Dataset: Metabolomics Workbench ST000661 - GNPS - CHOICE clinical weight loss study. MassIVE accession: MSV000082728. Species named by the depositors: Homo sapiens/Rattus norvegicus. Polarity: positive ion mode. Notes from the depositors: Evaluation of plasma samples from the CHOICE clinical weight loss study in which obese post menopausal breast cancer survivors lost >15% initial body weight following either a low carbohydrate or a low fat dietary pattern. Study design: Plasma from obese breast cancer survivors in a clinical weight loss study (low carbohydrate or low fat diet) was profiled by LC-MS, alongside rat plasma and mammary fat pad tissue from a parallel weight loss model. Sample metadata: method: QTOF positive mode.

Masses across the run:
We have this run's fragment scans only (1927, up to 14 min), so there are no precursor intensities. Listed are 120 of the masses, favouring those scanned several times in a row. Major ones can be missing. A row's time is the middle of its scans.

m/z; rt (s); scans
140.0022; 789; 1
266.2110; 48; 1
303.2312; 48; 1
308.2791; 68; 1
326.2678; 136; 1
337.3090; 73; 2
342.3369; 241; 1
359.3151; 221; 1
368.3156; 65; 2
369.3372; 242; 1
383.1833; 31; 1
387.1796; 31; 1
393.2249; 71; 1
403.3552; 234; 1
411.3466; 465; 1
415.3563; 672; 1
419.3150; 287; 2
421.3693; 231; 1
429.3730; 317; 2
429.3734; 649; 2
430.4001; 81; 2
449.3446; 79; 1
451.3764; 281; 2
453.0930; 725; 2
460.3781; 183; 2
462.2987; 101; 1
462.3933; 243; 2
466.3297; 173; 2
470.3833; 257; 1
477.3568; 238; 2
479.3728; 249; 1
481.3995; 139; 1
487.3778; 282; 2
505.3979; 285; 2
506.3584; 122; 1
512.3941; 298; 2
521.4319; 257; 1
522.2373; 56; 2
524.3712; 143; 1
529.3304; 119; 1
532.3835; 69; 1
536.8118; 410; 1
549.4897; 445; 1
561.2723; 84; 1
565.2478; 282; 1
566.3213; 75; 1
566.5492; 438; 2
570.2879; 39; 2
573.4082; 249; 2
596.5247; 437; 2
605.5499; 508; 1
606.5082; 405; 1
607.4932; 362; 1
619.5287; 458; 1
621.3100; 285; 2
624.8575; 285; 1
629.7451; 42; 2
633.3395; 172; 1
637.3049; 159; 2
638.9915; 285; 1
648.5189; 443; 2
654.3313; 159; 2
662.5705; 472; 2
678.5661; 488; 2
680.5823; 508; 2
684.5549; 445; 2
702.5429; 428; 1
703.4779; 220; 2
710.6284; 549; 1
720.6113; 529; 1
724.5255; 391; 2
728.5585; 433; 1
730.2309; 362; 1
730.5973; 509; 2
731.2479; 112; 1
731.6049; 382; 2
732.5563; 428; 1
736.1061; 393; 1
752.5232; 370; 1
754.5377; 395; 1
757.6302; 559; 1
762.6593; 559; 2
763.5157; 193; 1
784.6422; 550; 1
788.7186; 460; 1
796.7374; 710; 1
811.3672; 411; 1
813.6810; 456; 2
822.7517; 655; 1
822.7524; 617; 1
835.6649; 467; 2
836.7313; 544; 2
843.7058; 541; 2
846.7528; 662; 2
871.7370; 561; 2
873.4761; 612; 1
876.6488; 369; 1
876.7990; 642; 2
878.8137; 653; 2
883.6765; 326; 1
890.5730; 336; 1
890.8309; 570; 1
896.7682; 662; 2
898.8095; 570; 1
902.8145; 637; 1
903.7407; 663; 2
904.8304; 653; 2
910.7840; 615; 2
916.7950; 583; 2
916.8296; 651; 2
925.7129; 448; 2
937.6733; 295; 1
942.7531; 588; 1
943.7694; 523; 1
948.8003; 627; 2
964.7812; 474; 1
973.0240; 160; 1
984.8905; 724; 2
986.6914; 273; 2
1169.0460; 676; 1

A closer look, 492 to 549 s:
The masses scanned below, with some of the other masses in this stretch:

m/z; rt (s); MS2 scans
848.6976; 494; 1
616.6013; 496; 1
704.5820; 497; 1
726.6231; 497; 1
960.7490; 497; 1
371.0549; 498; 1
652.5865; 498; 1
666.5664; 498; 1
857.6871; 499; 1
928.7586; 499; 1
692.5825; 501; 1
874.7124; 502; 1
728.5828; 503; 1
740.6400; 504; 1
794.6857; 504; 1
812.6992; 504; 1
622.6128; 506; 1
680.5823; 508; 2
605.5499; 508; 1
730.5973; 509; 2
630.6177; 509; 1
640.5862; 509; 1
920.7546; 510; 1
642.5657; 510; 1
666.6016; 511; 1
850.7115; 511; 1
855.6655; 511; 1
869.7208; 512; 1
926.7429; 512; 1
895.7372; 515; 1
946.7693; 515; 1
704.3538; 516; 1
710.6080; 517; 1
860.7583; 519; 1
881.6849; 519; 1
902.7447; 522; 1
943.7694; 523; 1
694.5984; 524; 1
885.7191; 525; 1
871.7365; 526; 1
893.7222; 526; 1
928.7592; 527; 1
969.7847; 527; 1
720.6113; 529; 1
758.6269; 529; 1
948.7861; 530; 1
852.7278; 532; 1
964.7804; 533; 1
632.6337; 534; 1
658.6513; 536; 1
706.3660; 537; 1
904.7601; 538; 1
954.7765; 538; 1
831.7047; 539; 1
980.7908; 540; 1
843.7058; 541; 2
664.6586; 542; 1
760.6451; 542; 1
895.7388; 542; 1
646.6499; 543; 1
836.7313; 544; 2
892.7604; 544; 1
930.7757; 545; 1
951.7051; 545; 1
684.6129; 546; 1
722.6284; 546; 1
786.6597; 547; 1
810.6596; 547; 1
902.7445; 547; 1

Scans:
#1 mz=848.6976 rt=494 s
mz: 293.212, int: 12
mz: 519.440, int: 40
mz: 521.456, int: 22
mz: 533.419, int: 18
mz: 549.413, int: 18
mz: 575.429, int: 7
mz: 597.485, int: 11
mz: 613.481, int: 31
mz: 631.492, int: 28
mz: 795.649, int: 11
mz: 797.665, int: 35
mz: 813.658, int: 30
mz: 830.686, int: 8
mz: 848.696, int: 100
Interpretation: Tentative composition C51H94NO8+. Estimated probability 0.79.
Annotated peaks:
293.212 C18H29O3+
519.440 C33H59O4+
521.456 C33H61O4+
533.419 C33H57O5+
549.413 C33H57O6+
575.429 C35H59O6+
631.492 C39H67O6+
795.649 C51H87O6+ loss of 2 H2O + NH3
813.658 C51H89O7+ loss of H2O + NH3
830.686 C51H92NO7+ loss of H2O
848.696 precursor

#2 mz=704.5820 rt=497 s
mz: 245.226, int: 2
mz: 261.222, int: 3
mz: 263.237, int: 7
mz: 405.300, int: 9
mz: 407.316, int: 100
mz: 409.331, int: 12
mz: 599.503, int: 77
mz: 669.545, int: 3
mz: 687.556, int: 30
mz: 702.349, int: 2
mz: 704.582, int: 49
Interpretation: C43H78NO6+; most likely C43H74O6 as [M+NH4]+. No structure assigned. Estimated probability 0.98.
Annotated peaks:
263.237 C18H31O+
405.300 C25H41O4+
407.316 C25H43O4+
409.331 C25H45O4+
599.503 C39H67O4+
687.556 C43H75O6+ loss of NH3
704.582 precursor

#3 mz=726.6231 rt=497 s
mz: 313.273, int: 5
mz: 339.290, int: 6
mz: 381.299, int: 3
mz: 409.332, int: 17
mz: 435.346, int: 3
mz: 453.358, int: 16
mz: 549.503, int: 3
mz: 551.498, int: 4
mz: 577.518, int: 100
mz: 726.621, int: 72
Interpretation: Tentative composition C43H84NO7+.
Annotated peaks:
313.273 C19H37O3+
339.290 C21H39O3+
409.332 C25H45O4+
453.358 C27H49O5+
577.518 C37H69O4+
726.621 precursor

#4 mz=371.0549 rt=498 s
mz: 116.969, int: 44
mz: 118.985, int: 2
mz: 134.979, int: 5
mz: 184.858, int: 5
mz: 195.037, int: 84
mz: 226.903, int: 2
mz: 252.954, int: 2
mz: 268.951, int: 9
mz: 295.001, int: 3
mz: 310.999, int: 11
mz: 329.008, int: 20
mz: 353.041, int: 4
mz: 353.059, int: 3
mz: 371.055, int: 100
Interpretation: Reads as metal adduct ion. Estimated probability 0.78.

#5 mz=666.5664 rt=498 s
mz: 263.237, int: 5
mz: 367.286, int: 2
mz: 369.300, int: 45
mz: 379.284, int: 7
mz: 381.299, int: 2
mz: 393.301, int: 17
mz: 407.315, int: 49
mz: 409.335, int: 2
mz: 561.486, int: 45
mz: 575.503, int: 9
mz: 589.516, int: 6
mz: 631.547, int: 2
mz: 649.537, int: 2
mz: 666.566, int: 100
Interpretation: C40H76NO6+; most likely C40H72O6 as [M+NH4]+. No structure assigned. Estimated probability 0.81.
Annotated peaks:
263.237 C18H31O+
369.300 C22H41O4+
379.284 C23H39O4+
393.301 C24H41O4+
407.315 C25H43O4+
561.486 C36H65O4+
575.503 C37H67O4+ loss of C3H9NO2
666.566 precursor

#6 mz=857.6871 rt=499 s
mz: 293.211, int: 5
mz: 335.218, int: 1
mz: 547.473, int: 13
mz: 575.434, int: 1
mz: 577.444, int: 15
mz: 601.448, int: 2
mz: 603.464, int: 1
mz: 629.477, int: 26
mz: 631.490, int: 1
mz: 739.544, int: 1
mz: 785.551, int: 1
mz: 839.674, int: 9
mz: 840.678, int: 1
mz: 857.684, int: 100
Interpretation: Tentative composition C53H93O8+. This ion alone may not settle the call. Estimated probability 0.68.
Annotated peaks:
293.211 C18H29O3+
547.473 C35H63O4+
575.434 C35H59O6+
577.444 C35H61O6+
601.448 C37H61O6+
603.464 C37H63O6+
629.477 C39H65O6+
839.674 C53H91O7+ loss of H2O
857.684 precursor

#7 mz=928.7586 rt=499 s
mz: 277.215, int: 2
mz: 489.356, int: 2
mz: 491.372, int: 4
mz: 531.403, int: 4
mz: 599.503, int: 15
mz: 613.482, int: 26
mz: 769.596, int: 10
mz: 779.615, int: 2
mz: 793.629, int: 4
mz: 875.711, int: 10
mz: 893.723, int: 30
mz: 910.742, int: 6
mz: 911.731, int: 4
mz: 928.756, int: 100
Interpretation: Tentative composition C57H102NO8+.
Annotated peaks:
277.215 C18H29O2+
489.356 C30H49O5+
491.372 C30H51O5+
531.403 C33H55O5+
599.503 C39H67O4+
613.482 C39H65O5+
769.596 C48H81O7+
875.711 C57H95O6+ loss of 2 H2O + NH3
893.723 C57H97O7+ loss of H2O + NH3
911.731 C57H99O8+ loss of NH3
928.756 precursor

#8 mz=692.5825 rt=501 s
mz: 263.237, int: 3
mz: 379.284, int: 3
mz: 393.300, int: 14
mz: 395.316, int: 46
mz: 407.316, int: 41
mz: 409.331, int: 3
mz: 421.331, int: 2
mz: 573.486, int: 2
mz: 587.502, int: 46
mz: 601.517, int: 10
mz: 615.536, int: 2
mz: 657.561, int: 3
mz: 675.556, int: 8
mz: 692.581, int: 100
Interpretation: Tentative composition C42H78NO6+.
Annotated peaks:
263.237 C18H31O+
379.284 C23H39O4+
393.300 C24H41O4+
395.316 C24H43O4+
407.316 C25H43O4+
409.331 C25H45O4+
573.486 C37H65O4+
587.502 C38H67O4+
601.517 C39H69O4+ loss of C3H9NO2
615.536 C40H71O4+ loss of C2H7NO2
675.556 C42H75O6+ loss of NH3
692.581 precursor

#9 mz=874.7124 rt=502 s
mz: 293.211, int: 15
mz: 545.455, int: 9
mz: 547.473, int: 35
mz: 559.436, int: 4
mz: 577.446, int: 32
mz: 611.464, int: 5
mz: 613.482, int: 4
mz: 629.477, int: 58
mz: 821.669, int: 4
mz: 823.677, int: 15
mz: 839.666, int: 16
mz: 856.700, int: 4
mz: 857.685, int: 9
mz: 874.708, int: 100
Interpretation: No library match. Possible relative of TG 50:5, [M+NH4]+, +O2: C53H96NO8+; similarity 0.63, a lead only. No confident formula.

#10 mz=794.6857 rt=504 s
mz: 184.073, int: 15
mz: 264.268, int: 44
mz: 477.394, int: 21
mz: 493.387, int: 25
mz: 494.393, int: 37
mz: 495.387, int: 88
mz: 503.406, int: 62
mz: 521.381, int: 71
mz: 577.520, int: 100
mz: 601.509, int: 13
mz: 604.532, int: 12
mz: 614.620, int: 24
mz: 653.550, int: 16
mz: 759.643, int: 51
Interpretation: Ion formula C48H92NO7+; adduct and structure open. This scan alone may not settle the call.

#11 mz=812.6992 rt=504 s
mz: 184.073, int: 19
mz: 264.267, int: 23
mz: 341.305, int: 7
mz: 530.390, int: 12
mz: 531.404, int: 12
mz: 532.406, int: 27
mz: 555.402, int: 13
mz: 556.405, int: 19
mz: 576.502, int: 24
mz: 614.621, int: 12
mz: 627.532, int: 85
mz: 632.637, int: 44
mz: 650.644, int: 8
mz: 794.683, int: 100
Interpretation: Ion formula C48H94NO8+; adduct and structure open. This scan alone may not settle the call.

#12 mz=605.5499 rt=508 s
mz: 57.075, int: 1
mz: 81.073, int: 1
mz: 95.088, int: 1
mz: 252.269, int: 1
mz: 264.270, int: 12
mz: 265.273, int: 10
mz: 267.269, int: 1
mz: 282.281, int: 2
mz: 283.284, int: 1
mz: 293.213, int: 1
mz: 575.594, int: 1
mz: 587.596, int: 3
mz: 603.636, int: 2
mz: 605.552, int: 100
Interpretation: Tentative composition C39H73O4+. This ion alone may not settle the call.

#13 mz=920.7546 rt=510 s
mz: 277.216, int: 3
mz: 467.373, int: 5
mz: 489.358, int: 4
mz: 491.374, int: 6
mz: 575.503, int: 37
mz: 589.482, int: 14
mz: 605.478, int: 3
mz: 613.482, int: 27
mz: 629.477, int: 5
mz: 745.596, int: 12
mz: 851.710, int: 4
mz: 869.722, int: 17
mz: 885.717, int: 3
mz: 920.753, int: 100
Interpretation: Tentative composition C55H102NO9+.
Annotated peaks:
277.216 C18H29O2+
467.373 C28H51O5+
489.358 C30H49O5+
491.374 C30H51O5+
575.503 C37H67O4+
589.482 C37H65O5+
605.478 C37H65O6+
745.596 C46H81O7+
885.717 C55H97O8+ loss of H2O + NH3
920.753 precursor

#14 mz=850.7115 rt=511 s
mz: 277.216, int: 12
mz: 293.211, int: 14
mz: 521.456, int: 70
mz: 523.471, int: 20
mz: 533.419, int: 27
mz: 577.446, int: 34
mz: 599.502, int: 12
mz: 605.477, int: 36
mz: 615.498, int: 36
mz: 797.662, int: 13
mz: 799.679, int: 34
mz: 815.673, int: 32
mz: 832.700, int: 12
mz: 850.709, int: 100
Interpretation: C51H96NO8+; most likely C51H92O8 as [M+NH4]+. No structure assigned. Estimated probability 0.80.
Annotated peaks:
277.216 C18H29O2+
293.211 C18H29O3+
521.456 C33H61O4+
523.471 C33H63O4+
533.419 C33H57O5+
577.446 C35H61O6+
605.477 C37H65O6+
815.673 C51H91O7+ loss of H2O + NH3
832.700 C51H94NO7+ loss of H2O
850.709 precursor

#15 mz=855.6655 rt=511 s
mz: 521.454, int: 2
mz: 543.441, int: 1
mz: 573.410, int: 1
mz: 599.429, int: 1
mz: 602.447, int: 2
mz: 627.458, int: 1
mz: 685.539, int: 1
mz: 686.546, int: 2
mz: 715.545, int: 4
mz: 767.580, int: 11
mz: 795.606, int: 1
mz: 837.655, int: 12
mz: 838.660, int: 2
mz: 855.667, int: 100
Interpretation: Comes out with scan 14, and together they fit one molecule, C51H92O8, as [M+NH4]+ there and [M+Na]+ here. So this ion is probably C51H92NaO8+.
Annotated peaks:
573.410 C33H58NaO6+
599.429 C35H60NaO6+
627.458 C37H64NaO6+
767.580 C46H80NaO7+ loss of C5H12O
837.655 C51H90NaO7+ loss of H2O
855.667 precursor

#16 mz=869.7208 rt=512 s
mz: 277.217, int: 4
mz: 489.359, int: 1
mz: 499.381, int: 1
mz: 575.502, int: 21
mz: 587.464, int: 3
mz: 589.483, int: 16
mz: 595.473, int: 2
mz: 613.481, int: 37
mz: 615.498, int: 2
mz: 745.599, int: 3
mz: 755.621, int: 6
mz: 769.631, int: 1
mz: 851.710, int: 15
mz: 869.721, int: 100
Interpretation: Tentative composition C55H97O7+.
Annotated peaks:
277.217 C18H29O2+
575.502 C37H67O4+
589.483 C37H65O5+
595.473 C39H63O4+
613.481 C39H65O5+
615.498 C39H67O5+
745.599 C46H81O7+
755.621 C48H83O6+
851.710 C55H95O6+ loss of H2O
869.721 precursor

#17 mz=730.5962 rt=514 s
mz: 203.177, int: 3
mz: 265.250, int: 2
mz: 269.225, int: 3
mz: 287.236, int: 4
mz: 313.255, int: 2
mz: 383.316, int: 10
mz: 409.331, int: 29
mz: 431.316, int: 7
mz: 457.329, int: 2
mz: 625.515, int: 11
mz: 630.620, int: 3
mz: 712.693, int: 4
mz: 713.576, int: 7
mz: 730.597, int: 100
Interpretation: Tentative composition C45H80NO6+.
Annotated peaks:
269.225 C20H29+
383.316 C23H43O4+
409.331 C25H45O4+
431.316 C27H43O4+
630.620 C42H80NO2+ loss of C3O4
713.576 C45H77O6+ loss of NH3
730.597 precursor

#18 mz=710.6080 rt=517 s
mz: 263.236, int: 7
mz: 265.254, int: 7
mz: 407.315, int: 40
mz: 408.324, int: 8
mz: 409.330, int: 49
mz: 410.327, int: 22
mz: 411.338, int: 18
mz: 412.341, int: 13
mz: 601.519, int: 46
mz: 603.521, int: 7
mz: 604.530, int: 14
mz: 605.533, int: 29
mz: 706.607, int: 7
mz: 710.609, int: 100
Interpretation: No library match. Tentative formulas, best first: C46H80NO4+ 0.70. Under C46H80NO4+: peaks explained: 605.533 C42H69O2+, 604.530 C38H70NO4+, 601.519 C39H69O4+, 412.341 C24H46NO4+, 410.327 C24H44NO4+, 409.330 C25H45O4+, 407.315 C25H43O4+, 265.254 C18H33O+, 263.236 C18H31O+.

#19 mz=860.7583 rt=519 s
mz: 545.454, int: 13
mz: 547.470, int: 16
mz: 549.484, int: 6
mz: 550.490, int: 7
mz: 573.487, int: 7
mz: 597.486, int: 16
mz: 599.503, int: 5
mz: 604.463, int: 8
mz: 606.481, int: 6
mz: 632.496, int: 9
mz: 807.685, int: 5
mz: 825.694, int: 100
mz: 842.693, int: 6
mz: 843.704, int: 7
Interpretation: Tentative composition C49H103N3O6P+. This ion alone may not settle the call.

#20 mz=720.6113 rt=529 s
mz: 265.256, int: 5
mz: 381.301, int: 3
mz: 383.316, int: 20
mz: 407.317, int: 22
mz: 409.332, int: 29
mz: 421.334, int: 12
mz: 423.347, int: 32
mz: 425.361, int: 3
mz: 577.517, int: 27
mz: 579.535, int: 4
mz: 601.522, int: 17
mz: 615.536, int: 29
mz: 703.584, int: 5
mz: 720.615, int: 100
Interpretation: Ion formula C44H82NO6+; adduct and structure open. Estimated probability 0.94. Class: Glycerolipids.
Annotated peaks:
381.301 C23H41O4+
383.316 C23H43O4+
407.317 C25H43O4+
409.332 C25H45O4+
423.347 C26H47O4+
425.361 C26H49O4+
577.517 C37H69O4+
579.535 C37H71O4+
615.536 C40H71O4+
703.584 C44H79O6+ loss of NH3
720.615 precursor

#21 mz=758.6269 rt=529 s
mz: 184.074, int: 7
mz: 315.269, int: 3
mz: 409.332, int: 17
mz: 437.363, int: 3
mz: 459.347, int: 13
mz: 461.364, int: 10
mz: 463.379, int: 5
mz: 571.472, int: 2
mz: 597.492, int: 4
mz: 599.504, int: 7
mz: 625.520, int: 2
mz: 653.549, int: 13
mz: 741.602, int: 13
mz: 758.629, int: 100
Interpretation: Level 3: TG 44:5 | C47H80O6 | [M+NH4]+. Sum composition; the individual chains are not resolved.
Annotated peaks:
315.269 C22H35O+
409.332 C25H45O4+
437.363 C27H49O4+
459.347 C29H47O4+
461.364 C29H49O4+
463.379 C29H51O4+
571.472 C37H63O4+
597.492 C39H65O4+
599.504 C39H67O4+
625.520 C41H69O4+
653.549 C43H73O4+
741.602 C47H81O6+ loss of NH3
758.629 precursor

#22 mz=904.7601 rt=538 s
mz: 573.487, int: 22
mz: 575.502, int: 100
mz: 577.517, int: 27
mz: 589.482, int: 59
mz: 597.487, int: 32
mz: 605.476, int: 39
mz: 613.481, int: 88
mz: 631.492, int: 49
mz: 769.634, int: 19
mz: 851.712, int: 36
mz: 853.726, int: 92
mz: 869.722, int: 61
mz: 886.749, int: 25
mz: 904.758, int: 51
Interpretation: Ion formula C55H102NO8+; adduct and structure open. Estimated probability 0.92. Class: Glycerolipids.
Annotated peaks:
573.487 C37H65O4+
575.502 C37H67O4+
577.517 C37H69O4+
589.482 C37H65O5+
605.476 C37H65O6+
631.492 C39H67O6+
851.712 C55H95O6+ loss of 2 H2O + NH3
869.722 C55H97O7+ loss of H2O + NH3
886.749 C55H100NO7+ loss of H2O
904.758 precursor

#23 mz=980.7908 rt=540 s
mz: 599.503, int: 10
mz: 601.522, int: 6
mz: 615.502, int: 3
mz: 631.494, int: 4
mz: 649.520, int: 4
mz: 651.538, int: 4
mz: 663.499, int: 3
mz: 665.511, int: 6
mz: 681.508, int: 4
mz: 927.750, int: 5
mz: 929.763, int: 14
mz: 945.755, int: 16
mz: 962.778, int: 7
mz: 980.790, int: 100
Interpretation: Tentative composition C61H106NO8+. Estimated probability 0.74.
Annotated peaks:
599.503 C39H67O4+
601.522 C39H69O4+
631.494 C39H67O6+
649.520 C43H69O4+
651.538 C43H71O4+
663.499 C43H67O5+
681.508 C43H69O6+
927.750 C61H99O6+ loss of 2 H2O + NH3
945.755 C61H101O7+ loss of H2O + NH3
962.778 C61H104NO7+ loss of H2O
980.790 precursor

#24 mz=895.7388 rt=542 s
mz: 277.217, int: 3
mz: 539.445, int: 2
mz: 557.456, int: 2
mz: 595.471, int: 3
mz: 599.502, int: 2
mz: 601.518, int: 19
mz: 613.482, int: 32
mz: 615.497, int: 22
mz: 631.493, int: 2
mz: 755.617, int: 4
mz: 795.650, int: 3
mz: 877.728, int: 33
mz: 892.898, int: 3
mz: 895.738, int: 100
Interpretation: Tentative composition C57H99O7+.
Annotated peaks:
277.217 C18H29O2+
539.445 C36H59O3+
557.456 C36H61O4+
595.471 C39H63O4+
599.502 C39H67O4+
601.518 C39H69O4+
613.482 C39H65O5+
615.497 C39H67O5+
631.493 C39H67O6+
755.617 C48H83O6+
795.650 C51H87O6+
877.728 C57H97O6+ loss of H2O
895.738 precursor

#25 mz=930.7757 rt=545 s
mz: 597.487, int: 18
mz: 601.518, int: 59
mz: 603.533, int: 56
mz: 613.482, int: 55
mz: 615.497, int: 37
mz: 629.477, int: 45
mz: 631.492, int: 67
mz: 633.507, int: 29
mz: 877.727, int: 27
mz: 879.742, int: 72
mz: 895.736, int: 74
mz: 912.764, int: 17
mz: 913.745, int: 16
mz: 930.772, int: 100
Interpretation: Ion formula C57H104NO8+; adduct and structure open. Estimated probability 0.99. Class: Glycerolipids.
Annotated peaks:
597.487 C39H65O4+
601.518 C39H69O4+
603.533 C39H71O4+
613.482 C39H65O5+
615.497 C39H67O5+
629.477 C39H65O6+
631.492 C39H67O6+
633.507 C39H69O6+
877.727 C57H97O6+ loss of 2 H2O + NH3
895.736 C57H99O7+ loss of H2O + NH3
912.764 C57H102NO7+ loss of H2O
930.772 precursor

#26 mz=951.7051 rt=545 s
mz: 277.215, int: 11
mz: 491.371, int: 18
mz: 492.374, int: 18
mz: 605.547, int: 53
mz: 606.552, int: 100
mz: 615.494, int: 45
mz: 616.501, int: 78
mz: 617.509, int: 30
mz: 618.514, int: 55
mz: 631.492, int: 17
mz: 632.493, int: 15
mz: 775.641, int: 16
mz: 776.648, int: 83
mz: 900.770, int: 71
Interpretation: Tentative composition C57H100KO8+.
Annotated peaks:
277.215 C18H29O2+
491.371 C30H51O5+
606.552 C41H75K+•
615.494 C41H68KO+
616.501 C41H69KO+•
617.509 C41H70KO+
618.514 C41H71KO+•
631.492 C39H67O6+
632.493 C41H69KO2+•
775.641 C50H88KO3+
776.648 C50H89KO3+•

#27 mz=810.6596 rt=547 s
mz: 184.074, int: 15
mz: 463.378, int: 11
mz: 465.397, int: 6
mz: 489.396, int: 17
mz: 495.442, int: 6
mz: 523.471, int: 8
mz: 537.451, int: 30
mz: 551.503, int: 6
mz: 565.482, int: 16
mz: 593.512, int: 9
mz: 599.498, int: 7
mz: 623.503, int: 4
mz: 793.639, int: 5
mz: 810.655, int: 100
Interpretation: The ion is best explained as C51H88NO6+.
Annotated peaks:
463.378 C29H51O4+
489.396 C31H53O4+
495.442 C31H59O4+
523.471 C33H63O4+
537.451 C33H61O5+
551.503 C35H67O4+
565.482 C35H65O5+
593.512 C37H69O5+
623.503 C41H67O4+
793.639 C51H85O6+ loss of NH3
810.655 precursor

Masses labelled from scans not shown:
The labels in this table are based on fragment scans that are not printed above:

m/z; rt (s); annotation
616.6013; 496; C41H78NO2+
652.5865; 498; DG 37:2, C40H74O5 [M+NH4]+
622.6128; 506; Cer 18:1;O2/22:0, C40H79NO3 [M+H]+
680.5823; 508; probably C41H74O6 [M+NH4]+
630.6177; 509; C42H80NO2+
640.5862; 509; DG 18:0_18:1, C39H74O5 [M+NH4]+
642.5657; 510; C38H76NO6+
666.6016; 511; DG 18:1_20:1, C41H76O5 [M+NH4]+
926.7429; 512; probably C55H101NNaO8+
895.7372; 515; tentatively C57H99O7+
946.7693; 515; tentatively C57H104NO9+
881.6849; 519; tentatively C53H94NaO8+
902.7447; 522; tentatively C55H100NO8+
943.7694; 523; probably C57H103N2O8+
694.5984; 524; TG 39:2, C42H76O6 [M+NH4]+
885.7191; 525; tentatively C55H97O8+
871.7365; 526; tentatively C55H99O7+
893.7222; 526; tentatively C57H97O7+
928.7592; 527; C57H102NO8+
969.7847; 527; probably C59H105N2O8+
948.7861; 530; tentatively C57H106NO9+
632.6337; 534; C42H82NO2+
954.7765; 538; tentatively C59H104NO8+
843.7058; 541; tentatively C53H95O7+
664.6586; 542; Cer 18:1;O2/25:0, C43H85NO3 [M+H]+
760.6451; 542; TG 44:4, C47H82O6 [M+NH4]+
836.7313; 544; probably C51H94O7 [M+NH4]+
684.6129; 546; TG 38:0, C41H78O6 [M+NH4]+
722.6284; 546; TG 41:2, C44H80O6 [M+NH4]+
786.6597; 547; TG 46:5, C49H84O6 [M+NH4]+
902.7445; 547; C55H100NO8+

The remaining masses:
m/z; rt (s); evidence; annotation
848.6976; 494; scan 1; tentatively C51H94NO8+
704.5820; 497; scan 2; probably C43H74O6 [M+NH4]+
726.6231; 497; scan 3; tentatively C43H84NO7+
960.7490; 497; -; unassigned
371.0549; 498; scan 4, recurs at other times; probably a metal adduct ion (perhaps background, or a peak's tail)
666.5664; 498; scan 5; probably C40H72O6 [M+NH4]+
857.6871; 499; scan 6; tentatively C53H93O8+
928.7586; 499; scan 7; tentatively C57H102NO8+
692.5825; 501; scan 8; tentatively C42H78NO6+
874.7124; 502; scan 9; unassigned
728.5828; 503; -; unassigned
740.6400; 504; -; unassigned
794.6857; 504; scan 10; probably C48H92NO7+
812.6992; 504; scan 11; probably C48H94NO8+
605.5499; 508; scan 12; tentatively C39H73O4+
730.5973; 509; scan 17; tentatively C45H80NO6+
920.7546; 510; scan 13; tentatively C55H102NO9+
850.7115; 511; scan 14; probably C51H92O8 [M+NH4]+
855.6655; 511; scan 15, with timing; probably [M+Na]+ of the molecule that gives 850.7115 (C51H92O8)
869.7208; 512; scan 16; tentatively C55H97O7+
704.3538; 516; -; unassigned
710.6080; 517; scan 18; unassigned
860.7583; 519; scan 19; tentatively C49H103N3O6P+
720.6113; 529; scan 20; C44H82NO6+
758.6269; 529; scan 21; TG 44:5, C47H80O6 [M+NH4]+
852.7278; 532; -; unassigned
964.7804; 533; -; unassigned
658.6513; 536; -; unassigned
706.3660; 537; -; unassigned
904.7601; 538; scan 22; C55H102NO8+
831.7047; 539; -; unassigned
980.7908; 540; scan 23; tentatively C61H106NO8+
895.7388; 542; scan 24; tentatively C57H99O7+
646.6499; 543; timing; probably [M+H-H2O]+ of the molecule that gives 664.6586 (Cer 18:1;O2/25:0)
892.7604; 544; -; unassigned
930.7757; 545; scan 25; C57H104NO8+
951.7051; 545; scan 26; tentatively C57H100KO8+
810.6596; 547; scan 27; C51H88NO6+

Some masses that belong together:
- At 511 s, 2 masses probably come from one molecule, C51H92O8: 850.7115 [M+NH4]+ and 855.6655 [M+Na]+.
- At 542 s, 2 masses probably come from one molecule, Cer 18:1;O2/25:0 (C43H85NO3): 664.6586 [M+H]+ and 646.6499 [M+H-H2O]+.